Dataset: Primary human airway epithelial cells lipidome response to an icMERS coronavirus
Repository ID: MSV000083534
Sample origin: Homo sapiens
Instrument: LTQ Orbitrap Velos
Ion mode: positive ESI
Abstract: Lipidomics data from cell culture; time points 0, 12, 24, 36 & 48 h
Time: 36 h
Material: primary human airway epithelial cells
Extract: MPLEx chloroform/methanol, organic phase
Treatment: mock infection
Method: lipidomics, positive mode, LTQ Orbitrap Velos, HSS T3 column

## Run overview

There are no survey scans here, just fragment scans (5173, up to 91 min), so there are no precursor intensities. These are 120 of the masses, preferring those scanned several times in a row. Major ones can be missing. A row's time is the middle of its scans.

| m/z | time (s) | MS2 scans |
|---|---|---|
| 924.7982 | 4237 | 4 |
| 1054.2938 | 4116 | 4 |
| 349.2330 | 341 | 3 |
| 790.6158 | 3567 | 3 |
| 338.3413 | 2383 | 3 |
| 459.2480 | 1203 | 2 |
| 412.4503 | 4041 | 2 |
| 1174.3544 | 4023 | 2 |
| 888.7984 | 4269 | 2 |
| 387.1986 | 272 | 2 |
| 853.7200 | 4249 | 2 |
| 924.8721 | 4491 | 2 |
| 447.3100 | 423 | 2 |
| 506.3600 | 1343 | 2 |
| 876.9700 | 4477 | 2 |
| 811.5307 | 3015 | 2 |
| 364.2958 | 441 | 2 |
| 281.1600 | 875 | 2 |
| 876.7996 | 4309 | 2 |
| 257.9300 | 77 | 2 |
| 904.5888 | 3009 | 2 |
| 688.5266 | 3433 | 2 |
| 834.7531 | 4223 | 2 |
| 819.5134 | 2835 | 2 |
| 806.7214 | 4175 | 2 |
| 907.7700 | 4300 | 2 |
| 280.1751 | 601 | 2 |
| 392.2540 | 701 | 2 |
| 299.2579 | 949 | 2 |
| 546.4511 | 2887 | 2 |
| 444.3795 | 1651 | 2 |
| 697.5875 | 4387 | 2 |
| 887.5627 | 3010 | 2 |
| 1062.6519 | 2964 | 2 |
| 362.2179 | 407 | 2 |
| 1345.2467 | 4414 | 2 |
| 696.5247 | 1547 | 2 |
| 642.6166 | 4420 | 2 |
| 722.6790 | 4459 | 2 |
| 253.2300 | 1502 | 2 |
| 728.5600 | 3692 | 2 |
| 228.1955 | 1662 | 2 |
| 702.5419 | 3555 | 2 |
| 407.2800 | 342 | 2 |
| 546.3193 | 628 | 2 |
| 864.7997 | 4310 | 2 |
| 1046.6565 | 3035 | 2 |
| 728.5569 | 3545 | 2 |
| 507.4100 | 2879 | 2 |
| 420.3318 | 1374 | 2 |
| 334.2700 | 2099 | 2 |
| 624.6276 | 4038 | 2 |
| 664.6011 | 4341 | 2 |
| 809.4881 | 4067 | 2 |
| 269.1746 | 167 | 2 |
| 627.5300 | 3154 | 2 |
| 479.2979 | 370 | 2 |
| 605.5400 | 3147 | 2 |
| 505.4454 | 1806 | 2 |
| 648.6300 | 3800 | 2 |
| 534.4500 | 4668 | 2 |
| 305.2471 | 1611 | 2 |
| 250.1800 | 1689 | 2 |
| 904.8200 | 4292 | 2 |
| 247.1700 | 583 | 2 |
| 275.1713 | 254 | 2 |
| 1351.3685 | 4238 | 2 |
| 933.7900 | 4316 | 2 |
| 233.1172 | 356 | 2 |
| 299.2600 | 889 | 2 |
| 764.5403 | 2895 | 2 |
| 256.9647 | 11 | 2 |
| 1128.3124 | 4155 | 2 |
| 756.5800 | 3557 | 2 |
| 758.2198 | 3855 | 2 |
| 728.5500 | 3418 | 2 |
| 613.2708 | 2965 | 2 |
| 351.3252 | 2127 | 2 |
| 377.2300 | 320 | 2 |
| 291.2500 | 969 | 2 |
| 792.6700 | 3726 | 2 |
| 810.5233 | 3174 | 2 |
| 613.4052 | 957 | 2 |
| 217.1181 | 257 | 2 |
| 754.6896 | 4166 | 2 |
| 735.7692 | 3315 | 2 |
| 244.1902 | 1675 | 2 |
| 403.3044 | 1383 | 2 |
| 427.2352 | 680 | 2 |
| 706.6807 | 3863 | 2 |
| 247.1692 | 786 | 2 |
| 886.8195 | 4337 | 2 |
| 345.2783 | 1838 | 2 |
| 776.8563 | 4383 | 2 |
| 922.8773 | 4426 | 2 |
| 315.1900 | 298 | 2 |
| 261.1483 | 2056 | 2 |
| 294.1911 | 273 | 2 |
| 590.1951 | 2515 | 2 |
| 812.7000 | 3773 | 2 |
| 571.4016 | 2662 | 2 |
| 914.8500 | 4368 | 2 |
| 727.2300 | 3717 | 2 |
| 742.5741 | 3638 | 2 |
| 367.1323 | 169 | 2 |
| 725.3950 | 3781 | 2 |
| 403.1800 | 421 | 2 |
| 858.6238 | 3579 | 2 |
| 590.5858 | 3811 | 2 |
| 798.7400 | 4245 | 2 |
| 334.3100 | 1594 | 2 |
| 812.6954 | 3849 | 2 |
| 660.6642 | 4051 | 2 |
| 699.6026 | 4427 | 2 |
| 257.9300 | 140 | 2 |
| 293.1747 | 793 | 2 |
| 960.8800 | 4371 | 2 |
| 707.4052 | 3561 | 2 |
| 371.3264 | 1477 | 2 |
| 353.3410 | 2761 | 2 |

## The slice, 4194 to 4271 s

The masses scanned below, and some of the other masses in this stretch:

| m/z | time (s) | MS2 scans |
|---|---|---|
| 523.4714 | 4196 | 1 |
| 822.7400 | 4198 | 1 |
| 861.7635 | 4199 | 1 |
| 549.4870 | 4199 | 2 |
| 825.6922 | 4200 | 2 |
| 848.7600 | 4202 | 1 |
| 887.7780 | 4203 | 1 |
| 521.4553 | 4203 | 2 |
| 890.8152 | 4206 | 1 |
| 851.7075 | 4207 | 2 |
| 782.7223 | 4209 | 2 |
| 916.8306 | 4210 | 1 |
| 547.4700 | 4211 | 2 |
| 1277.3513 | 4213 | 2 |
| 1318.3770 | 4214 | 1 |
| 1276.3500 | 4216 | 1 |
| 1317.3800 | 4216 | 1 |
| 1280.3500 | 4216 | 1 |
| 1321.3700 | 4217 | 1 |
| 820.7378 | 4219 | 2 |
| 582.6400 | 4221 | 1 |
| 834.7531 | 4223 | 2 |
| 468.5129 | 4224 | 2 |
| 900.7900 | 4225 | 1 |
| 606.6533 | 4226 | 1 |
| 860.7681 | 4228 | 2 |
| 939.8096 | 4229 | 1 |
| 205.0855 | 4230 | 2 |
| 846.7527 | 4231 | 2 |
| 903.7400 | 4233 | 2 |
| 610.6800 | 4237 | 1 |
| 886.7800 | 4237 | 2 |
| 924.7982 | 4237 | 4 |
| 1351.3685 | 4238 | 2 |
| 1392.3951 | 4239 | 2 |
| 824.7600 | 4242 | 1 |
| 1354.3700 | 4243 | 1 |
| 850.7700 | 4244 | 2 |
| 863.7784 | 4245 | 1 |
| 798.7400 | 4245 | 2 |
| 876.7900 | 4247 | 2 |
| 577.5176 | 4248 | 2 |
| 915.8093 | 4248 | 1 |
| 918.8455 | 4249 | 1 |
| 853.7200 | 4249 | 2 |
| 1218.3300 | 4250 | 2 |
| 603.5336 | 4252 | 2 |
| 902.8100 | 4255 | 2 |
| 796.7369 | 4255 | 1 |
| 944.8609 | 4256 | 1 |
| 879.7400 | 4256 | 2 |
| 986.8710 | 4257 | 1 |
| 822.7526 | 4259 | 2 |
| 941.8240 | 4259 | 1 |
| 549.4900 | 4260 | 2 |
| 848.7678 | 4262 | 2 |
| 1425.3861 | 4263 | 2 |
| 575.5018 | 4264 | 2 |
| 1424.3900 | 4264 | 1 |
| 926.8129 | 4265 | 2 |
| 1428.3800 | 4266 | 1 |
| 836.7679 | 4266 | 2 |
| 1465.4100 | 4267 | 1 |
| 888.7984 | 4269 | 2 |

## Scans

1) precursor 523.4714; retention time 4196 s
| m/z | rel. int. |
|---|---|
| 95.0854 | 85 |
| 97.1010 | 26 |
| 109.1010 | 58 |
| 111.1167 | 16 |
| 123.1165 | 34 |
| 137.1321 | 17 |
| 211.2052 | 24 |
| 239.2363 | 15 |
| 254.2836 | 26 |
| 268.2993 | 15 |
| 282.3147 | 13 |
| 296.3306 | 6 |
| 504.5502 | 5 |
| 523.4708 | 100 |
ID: Best ion formula, uncertain: C33H63O4+.
Assigned peaks: 523.4708 = precursor | 239.2363 = C16H31O+ | 211.2052 = C14H27O+ | 137.1321 = C10H17+ | 123.1165 = C9H15+ | 111.1167 = C8H15+ | 109.1010 = C8H13+ | 97.1010 = C7H13+ | 95.0854 = C7H11+

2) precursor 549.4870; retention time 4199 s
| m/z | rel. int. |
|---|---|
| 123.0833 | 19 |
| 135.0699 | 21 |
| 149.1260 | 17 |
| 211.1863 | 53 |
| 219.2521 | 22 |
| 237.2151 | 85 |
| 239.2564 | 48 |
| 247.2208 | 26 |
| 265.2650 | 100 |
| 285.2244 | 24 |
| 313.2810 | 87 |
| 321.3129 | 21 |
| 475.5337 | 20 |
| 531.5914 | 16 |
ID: The ion is C35H65O4+. A better scan would help confirm this.

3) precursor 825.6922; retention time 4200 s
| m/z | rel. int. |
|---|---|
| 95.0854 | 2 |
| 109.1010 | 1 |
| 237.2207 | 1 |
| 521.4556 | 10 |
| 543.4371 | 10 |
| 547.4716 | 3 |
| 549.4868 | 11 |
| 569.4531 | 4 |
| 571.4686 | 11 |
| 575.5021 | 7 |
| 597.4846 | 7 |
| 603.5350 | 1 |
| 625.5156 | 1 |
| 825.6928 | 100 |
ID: C51H94NaO6+; most likely C51H94O6 as [M+Na]+. No structure assigned. Estimated probability 0.99. Class: Glycerolipids.
Assigned peaks: 825.6928 = precursor | 625.5156 = C39H70NaO4+ | 603.5350 = C39H71O4+ | 597.4846 = C37H66NaO4+ | 569.4531 = C35H62NaO4+ | 547.4716 = C35H63O4+ | 237.2207 = C16H29O+ | 109.1010 = C8H13+ | 95.0854 = C7H11+

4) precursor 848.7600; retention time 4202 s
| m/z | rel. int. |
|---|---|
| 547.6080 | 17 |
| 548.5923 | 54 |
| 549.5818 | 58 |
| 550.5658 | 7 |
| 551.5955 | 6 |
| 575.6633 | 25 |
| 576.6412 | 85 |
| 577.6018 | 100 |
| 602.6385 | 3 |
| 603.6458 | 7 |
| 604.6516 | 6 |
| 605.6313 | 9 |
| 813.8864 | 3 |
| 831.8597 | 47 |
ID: Best ion formula, uncertain: C53H100NO6+. What was isolated is the M+2 isotope of that ion.

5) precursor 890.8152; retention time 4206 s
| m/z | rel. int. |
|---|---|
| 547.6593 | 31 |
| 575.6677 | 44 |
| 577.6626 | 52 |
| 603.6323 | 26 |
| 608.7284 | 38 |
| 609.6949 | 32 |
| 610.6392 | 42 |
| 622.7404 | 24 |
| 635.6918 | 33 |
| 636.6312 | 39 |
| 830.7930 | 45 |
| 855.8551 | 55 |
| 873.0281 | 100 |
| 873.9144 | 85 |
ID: Best ion formula, uncertain: C56H108NO6+.

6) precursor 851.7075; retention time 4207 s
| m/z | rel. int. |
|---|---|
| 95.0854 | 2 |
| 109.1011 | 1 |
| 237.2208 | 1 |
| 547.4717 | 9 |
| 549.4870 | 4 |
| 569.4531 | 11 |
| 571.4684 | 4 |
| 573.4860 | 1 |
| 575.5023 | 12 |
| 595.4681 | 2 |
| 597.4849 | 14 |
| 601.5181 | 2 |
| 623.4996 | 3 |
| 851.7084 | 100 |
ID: C53H96NaO6+; most likely C53H96O6 as [M+Na]+. No structure assigned. Estimated probability 0.97. Class: Glycerolipids.
Assigned peaks: 851.7084 = precursor | 623.4996 = C39H68NaO4+ | 595.4681 = C37H64NaO4+ | 547.4717 = C35H63O4+ | 237.2208 = C16H29O+ | 109.1011 = C8H13+ | 95.0854 = C7H11+

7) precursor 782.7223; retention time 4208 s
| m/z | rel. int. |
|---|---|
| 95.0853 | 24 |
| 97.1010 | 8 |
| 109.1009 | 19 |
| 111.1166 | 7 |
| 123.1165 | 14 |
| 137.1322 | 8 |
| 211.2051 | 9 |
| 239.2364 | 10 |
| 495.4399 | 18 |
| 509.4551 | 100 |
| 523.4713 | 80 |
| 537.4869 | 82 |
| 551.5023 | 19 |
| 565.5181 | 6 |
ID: [M+NH4]+ of TG 45:0, C48H92O6 (rule-based lipid annotation).
Assigned peaks: 565.5181 = C36H69O4+ | 551.5023 = C35H67O4+ | 537.4869 = C34H65O4+ | 523.4713 = C33H63O4+ | 509.4551 = C32H61O4+ | 495.4399 = C31H59O4+ | 239.2364 = C16H31O+ | 211.2051 = C14H27O+ | 137.1322 = C10H17+ | 123.1165 = C9H15+ | 111.1166 = C8H15+ | 109.1009 = C8H13+ | 97.1010 = C7H13+ | 95.0853 = C7H11+

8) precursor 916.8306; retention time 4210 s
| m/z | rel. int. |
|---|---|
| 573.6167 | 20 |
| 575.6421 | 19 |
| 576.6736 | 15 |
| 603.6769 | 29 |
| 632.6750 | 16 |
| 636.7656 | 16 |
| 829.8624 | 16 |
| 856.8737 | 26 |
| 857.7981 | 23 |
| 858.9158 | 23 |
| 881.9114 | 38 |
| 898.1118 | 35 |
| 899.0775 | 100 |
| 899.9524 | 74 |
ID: Best ion formula, uncertain: C58H110NO6+.

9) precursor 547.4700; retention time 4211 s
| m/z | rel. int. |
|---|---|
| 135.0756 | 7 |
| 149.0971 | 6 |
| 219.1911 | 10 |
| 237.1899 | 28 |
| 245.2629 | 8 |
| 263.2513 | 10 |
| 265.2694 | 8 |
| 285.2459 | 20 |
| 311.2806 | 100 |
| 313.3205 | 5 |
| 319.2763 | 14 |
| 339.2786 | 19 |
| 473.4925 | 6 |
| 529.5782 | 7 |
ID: The ion is C35H63O4+. A better scan would help confirm this. Much of the strong signal is not assigned to this ion.

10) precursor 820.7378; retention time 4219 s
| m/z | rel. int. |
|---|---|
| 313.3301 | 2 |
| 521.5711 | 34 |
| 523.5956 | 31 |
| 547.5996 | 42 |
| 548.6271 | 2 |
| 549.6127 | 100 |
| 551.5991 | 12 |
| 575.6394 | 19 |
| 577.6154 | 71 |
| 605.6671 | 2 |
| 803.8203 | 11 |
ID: The ion is C51H98NO6+. A better scan would help confirm this.

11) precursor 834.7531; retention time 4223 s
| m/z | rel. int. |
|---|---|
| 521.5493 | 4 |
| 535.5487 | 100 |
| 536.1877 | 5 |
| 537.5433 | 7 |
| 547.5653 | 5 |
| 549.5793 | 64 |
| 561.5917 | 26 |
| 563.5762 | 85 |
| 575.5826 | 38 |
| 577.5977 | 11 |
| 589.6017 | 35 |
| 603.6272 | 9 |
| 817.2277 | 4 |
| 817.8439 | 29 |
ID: The ion is C52H100NO6+. A better scan would help confirm this.

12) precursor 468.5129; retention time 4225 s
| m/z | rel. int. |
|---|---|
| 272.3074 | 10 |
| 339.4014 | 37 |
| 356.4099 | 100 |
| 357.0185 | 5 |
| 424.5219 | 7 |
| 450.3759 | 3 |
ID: The ion is C31H66NO+. A better scan would help confirm this. Much of the strong signal is not assigned to this ion.

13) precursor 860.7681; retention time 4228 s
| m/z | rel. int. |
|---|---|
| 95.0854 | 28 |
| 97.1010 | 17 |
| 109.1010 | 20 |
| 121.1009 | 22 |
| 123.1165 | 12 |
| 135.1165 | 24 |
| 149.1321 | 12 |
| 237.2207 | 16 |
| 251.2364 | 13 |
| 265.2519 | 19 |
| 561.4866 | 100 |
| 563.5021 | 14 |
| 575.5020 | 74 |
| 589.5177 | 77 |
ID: Lipid: TG 51:3 (C54H98O6, [M+NH4]+).
Assigned peaks: 589.5177 = C38H69O4+ | 575.5020 = C37H67O4+ | 563.5021 = C36H67O4+ | 561.4866 = C36H65O4+ | 265.2519 = C18H33O+ | 251.2364 = C17H31O+ | 237.2207 = C16H29O+ | 149.1321 = C11H17+ | 135.1165 = C10H15+ | 123.1165 = C9H15+ | 121.1009 = C9H13+ | 109.1010 = C8H13+ | 97.1010 = C7H13+ | 95.0854 = C7H11+

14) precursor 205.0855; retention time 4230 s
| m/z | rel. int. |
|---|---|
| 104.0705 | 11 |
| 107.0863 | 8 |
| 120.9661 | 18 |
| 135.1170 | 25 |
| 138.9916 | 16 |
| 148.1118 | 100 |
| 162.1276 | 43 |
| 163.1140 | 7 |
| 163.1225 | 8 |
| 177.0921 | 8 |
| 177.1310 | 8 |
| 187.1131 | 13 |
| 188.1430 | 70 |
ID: Best ion formula, uncertain: C12H13O3+. The call may need more than this one scan.

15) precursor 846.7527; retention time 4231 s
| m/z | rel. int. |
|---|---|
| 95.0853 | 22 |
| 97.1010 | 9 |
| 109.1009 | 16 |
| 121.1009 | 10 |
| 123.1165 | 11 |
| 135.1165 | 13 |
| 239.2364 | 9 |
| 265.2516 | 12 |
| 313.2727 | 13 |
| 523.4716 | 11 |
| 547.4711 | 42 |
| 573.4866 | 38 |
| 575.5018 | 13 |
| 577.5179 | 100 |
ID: triacylglycerol; TG 50:3; C53H96O6; [M+NH4]+. Sum composition; the individual chains are not resolved.
Assigned peaks: 577.5179 = C37H69O4+ | 575.5018 = C37H67O4+ | 573.4866 = C37H65O4+ | 547.4711 = C35H63O4+ | 523.4716 = C33H63O4+ | 313.2727 = C19H37O3+ | 265.2516 = C18H33O+ | 239.2364 = C16H31O+ | 135.1165 = C10H15+ | 123.1165 = C9H15+ | 121.1009 = C9H13+ | 109.1009 = C8H13+ | 97.1010 = C7H13+ | 95.0853 = C7H11+

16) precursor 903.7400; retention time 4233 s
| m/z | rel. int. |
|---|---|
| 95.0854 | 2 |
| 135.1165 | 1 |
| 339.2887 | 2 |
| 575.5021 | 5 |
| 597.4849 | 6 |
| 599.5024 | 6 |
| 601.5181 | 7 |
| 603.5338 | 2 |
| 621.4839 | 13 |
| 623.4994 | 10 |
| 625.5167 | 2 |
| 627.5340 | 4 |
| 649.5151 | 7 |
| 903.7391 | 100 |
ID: C57H100NaO6+; most likely C57H100O6 as [M+Na]+. No structure assigned. Estimated probability 0.89. Class: Glycerolipids.
Assigned peaks: 903.7391 = precursor | 339.2887 = C21H39O3+ | 135.1165 = C10H15+ | 95.0854 = C7H11+

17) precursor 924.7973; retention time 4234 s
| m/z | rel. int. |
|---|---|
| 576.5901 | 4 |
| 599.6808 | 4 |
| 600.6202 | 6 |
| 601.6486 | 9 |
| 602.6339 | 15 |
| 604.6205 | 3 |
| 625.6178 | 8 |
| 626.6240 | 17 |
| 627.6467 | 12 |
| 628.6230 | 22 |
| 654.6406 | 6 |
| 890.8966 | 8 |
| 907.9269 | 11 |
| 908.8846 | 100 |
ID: Best ion formula, uncertain: C59H106NO6+. Much of the strong signal is not assigned to this ion.

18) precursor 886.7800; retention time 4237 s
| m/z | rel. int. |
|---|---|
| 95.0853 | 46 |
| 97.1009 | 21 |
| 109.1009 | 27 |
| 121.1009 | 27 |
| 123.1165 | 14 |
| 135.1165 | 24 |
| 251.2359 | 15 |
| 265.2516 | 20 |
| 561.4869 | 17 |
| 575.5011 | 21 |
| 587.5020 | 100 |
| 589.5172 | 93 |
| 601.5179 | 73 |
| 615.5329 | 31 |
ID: triacylglycerol; TG 53:4; C56H100O6; [M+NH4]+.
Assigned peaks: 615.5329 = C40H71O4+ | 601.5179 = C39H69O4+ | 589.5172 = C38H69O4+ | 587.5020 = C38H67O4+ | 575.5011 = C37H67O4+ | 561.4869 = C36H65O4+ | 265.2516 = C18H33O+ | 251.2359 = C17H31O+ | 135.1165 = C10H15+ | 123.1165 = C9H15+ | 121.1009 = C9H13+ | 109.1009 = C8H13+ | 97.1009 = C7H13+ | 95.0853 = C7H11+

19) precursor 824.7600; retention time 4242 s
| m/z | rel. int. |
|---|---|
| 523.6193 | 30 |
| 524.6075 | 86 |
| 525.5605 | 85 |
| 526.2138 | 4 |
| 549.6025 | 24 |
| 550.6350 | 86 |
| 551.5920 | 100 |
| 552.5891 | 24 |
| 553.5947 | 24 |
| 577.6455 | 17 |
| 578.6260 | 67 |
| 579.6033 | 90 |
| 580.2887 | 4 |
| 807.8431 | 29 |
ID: Best ion formula, uncertain: C51H100NO6+. What was isolated is the M+2 isotope of that ion.

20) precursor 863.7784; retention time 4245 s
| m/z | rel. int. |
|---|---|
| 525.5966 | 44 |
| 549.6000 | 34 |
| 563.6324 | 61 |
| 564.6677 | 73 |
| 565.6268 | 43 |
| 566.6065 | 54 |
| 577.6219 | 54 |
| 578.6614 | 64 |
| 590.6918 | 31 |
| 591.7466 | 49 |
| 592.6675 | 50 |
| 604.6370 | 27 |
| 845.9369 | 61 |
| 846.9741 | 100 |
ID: Best ion formula, uncertain: C53H103N2O6+. Another ion of the same compound would help confirm this.

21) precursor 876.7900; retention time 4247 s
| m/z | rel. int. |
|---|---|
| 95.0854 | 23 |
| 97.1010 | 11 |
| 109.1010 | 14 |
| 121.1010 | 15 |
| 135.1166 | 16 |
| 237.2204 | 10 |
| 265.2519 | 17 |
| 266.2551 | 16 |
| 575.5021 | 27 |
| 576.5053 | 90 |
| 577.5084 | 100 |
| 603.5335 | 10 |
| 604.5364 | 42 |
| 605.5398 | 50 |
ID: Small ions: 135.1166 C10H15+, 121.1010 C9H13+, 109.1010 C8H13+, 97.1010 C7H13+, 95.0854 C7H11+.

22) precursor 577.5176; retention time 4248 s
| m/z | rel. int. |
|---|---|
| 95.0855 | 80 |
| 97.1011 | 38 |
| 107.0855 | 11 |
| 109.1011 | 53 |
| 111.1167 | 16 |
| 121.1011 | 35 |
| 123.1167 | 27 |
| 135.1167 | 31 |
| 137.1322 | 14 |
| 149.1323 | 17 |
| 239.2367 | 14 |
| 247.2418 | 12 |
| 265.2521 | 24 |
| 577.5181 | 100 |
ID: The ion is C37H69O4+. Estimated probability 1.00. Class: Glycerolipids.
Assigned peaks: 577.5181 = precursor | 265.2521 = C18H33O+ | 247.2418 = C18H31+ | 239.2367 = C16H31O+ | 149.1323 = C11H17+ | 137.1322 = C10H17+ | 135.1167 = C10H15+ | 123.1167 = C9H15+ | 121.1011 = C9H13+ | 111.1167 = C8H15+ | 109.1011 = C8H13+ | 107.0855 = C8H11+ | 97.1011 = C7H13+ | 95.0855 = C7H11+

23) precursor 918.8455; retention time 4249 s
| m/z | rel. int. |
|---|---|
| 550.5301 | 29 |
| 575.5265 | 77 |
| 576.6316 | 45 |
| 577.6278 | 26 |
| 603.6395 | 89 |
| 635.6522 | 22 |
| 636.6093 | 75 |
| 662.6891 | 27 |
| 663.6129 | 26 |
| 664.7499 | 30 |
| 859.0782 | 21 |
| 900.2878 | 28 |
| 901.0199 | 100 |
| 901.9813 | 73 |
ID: Best ion formula, uncertain: C58H112NO6+.

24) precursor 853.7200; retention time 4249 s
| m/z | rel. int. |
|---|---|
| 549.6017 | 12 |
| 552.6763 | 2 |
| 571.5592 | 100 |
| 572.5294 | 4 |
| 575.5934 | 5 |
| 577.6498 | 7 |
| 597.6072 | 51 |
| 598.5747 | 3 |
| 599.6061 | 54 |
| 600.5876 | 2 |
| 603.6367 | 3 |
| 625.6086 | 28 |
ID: Best ion formula, uncertain: C53H98NaO6+. A better scan would help confirm this.

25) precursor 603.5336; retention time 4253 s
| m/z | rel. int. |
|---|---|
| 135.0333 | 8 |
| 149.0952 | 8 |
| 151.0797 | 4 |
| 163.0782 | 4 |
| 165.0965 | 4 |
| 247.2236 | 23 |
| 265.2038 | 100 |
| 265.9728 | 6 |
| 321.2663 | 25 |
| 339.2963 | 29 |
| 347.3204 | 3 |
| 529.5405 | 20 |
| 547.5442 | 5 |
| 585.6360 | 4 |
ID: Best ion formula, uncertain: C39H71O4+. Much of the strong signal is not assigned to this ion.

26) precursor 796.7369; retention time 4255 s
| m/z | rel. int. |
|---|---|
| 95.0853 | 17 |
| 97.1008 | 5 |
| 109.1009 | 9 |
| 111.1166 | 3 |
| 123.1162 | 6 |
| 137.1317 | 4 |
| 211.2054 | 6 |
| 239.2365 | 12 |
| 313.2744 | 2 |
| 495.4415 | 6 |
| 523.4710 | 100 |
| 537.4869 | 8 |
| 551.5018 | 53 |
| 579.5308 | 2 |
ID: triacylglycerol; TG 46:0; C49H94O6; [M+NH4]+.
Assigned peaks: 551.5018 = C35H67O4+ | 537.4869 = C34H65O4+ | 523.4710 = C33H63O4+ | 495.4415 = C31H59O4+ | 239.2365 = C16H31O+ | 211.2054 = C14H27O+ | 123.1162 = C9H15+ | 109.1009 = C8H13+ | 97.1008 = C7H13+ | 95.0853 = C7H11+

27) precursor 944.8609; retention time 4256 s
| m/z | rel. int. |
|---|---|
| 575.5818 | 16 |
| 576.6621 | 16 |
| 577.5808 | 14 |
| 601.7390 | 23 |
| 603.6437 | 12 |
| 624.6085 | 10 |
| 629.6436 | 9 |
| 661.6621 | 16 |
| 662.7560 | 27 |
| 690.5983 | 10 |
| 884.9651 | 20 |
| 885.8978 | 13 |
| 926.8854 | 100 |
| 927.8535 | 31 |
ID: Best ion formula, uncertain: C60H114NO6+.

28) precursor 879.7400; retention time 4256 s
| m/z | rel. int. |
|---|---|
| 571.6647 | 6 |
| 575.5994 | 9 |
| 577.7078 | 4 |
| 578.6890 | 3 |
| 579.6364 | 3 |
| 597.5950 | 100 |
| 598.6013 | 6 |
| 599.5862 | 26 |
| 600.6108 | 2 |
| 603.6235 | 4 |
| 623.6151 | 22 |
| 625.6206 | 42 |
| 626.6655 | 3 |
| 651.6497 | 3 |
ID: C55H100NaO6+; most likely C55H100O6 as [M+Na]+. No structure assigned. Estimated probability 0.91. Class: Glycerolipids. A better scan would help confirm this.

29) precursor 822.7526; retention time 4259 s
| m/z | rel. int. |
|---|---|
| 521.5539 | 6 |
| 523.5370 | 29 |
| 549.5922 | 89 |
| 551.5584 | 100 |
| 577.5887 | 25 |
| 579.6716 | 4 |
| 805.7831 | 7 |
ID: The ion is C51H100NO6+. A better scan would help confirm this.

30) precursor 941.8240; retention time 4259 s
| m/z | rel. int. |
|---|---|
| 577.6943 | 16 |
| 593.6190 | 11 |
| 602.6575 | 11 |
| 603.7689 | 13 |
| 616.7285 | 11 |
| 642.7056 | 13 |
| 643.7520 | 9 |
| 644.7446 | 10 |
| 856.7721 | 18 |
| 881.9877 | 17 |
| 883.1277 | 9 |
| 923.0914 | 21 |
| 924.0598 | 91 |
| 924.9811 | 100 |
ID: Best ion formula, uncertain: C59H109N2O6+. Another ion of the same compound would help confirm this.

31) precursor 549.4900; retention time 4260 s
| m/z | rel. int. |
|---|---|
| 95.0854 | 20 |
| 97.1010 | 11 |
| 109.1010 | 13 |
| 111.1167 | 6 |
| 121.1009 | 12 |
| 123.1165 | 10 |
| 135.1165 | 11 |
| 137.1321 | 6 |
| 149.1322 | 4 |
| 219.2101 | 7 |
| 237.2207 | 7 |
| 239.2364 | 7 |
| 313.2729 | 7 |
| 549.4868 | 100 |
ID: C35H65O4+; most likely C35H66O5 as [M+H-H2O]+. No structure assigned. Estimated probability 0.91. Class: Glycerolipids.
Assigned peaks: 549.4868 = precursor | 313.2729 = C19H37O3+ | 239.2364 = C16H31O+ | 237.2207 = C16H29O+ | 219.2101 = C16H27+ | 149.1322 = C11H17+ | 137.1321 = C10H17+ | 135.1165 = C10H15+ | 123.1165 = C9H15+ | 121.1009 = C9H13+ | 111.1167 = C8H15+ | 109.1010 = C8H13+ | 97.1010 = C7H13+ | 95.0854 = C7H11+

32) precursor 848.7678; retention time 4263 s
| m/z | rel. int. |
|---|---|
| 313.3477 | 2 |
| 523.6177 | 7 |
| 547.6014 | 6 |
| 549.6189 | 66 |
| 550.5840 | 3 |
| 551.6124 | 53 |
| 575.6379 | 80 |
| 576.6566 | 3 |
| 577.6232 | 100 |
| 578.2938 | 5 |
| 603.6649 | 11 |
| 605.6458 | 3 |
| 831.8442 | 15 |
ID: Best ion formula, uncertain: C53H102NO6+. Estimated probability 0.68.
Assigned peaks: 551.6124 = C38H79O+

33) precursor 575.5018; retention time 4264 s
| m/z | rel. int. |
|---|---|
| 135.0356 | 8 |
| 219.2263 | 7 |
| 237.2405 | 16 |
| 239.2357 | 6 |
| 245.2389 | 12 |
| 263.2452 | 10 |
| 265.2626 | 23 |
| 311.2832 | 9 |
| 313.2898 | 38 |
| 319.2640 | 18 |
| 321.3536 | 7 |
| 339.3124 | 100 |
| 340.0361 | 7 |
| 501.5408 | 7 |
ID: Best ion formula, uncertain: C37H67O4+. Much of the strong signal is not assigned to this ion.

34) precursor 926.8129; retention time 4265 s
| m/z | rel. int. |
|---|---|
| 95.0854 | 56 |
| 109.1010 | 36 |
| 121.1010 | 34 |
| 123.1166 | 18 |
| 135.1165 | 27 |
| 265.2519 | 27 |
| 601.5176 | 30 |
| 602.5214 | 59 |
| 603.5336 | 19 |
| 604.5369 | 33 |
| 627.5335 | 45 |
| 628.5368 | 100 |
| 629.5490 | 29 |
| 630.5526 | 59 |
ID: Lipid: TG 56:5 (C59H104O6, [M+NH4]+).
Assigned peaks: 629.5490 = C41H73O4+ | 627.5335 = C41H71O4+ | 603.5336 = C39H71O4+ | 601.5176 = C39H69O4+ | 265.2519 = C18H33O+ | 135.1165 = C10H15+ | 123.1166 = C9H15+ | 121.1010 = C9H13+ | 109.1010 = C8H13+ | 95.0854 = C7H11+

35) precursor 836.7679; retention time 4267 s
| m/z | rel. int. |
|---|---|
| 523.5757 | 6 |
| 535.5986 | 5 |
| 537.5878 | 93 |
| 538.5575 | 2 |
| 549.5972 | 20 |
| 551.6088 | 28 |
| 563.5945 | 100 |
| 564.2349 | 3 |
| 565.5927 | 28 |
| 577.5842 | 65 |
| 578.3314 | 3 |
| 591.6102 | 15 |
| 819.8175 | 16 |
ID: The ion is C52H102NO6+. A better scan would help confirm this.

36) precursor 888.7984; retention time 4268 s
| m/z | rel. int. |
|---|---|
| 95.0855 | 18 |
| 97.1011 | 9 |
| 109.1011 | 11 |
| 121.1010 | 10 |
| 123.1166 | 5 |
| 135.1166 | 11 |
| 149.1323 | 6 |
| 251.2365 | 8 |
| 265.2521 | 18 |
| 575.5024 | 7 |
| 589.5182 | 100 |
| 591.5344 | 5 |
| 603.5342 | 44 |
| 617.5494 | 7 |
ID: Lipid: TG 53:3 (C56H102O6, [M+NH4]+).
Assigned peaks: 617.5494 = C40H73O4+ | 603.5342 = C39H71O4+ | 591.5344 = C38H71O4+ | 589.5182 = C38H69O4+ | 575.5024 = C37H67O4+ | 265.2521 = C18H33O+ | 251.2365 = C17H31O+ | 149.1323 = C11H17+ | 135.1166 = C10H15+ | 123.1166 = C9H15+ | 121.1010 = C9H13+ | 109.1011 = C8H13+ | 97.1011 = C7H13+ | 95.0855 = C7H11+

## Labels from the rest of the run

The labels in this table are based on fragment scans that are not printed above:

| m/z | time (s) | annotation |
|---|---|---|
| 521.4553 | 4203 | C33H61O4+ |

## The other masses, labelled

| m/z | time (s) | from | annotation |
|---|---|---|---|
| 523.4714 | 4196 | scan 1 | tentatively C33H63O4+ |
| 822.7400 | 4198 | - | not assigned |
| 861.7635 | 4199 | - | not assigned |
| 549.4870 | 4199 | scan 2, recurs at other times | probably C35H65O4+ (perhaps background, or a peak's tail) |
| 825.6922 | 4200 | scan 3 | probably C51H94O6 [M+Na]+ |
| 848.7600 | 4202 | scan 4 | perhaps an isotope peak of C53H100NO6+ |
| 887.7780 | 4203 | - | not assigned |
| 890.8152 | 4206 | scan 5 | tentatively C56H108NO6+ |
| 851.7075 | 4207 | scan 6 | probably C53H96O6 [M+Na]+ |
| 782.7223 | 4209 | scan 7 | TG 45:0, C48H92O6 [M+NH4]+ |
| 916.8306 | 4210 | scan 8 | tentatively C58H110NO6+ |
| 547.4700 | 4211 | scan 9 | probably C35H63O4+ (the spectrum may be mixed) |
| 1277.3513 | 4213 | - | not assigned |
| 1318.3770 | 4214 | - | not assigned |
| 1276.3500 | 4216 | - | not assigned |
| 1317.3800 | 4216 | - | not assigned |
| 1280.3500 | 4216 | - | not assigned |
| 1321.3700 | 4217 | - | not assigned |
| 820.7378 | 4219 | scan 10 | probably C51H98NO6+ |
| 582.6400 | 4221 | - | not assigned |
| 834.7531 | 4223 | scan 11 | probably C52H100NO6+ |
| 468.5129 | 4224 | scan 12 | probably C31H66NO+ (the spectrum may be mixed) |
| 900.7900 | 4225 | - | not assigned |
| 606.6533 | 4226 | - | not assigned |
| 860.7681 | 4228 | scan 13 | TG 51:3, C54H98O6 [M+NH4]+ |
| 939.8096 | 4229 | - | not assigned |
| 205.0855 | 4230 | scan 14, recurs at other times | tentatively C12H13O3+ (perhaps background, or a peak's tail) |
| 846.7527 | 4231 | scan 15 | TG 50:3, C53H96O6 [M+NH4]+ |
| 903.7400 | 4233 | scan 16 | probably C57H100O6 [M+Na]+ |
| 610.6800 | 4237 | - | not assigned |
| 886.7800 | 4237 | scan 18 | TG 53:4, C56H100O6 [M+NH4]+ |
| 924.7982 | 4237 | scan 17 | tentatively C59H106NO6+ (the spectrum may be mixed) |
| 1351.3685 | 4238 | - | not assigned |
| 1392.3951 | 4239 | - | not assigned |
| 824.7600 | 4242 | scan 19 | perhaps an isotope peak of C51H100NO6+ |
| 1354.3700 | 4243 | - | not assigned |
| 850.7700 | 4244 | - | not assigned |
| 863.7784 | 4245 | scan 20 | tentatively C53H103N2O6+ |
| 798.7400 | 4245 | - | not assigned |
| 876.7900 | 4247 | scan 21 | not assigned |
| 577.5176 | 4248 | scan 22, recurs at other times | C37H69O4+ (perhaps background, or a peak's tail) |
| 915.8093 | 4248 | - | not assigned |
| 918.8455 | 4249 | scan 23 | tentatively C58H112NO6+ |
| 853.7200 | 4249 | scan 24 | tentatively C53H98NaO6+ |
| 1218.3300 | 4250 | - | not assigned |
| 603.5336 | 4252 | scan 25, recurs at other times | tentatively C39H71O4+ (the spectrum may be mixed) (perhaps background, or a peak's tail) |
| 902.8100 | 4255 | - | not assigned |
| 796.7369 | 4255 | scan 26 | TG 46:0, C49H94O6 [M+NH4]+ |
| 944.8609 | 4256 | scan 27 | tentatively C60H114NO6+ |
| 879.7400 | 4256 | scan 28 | probably C55H100O6 [M+Na]+ |
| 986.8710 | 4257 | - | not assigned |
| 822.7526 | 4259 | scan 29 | probably C51H100NO6+ |
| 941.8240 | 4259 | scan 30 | tentatively C59H109N2O6+ |
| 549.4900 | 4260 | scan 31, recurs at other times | probably C35H66O5 [M+H-H2O]+ (perhaps background, or a peak's tail) |
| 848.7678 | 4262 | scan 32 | tentatively C53H102NO6+ |
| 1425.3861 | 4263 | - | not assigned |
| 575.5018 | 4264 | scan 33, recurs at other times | tentatively C37H67O4+ (the spectrum may be mixed) (perhaps background, or a peak's tail) |
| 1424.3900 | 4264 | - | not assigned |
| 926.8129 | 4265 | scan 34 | TG 56:5, C59H104O6 [M+NH4]+ |
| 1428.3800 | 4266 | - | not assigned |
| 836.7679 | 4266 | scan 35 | probably C52H102NO6+ |
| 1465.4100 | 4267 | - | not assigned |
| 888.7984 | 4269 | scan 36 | TG 53:3, C56H102O6 [M+NH4]+ |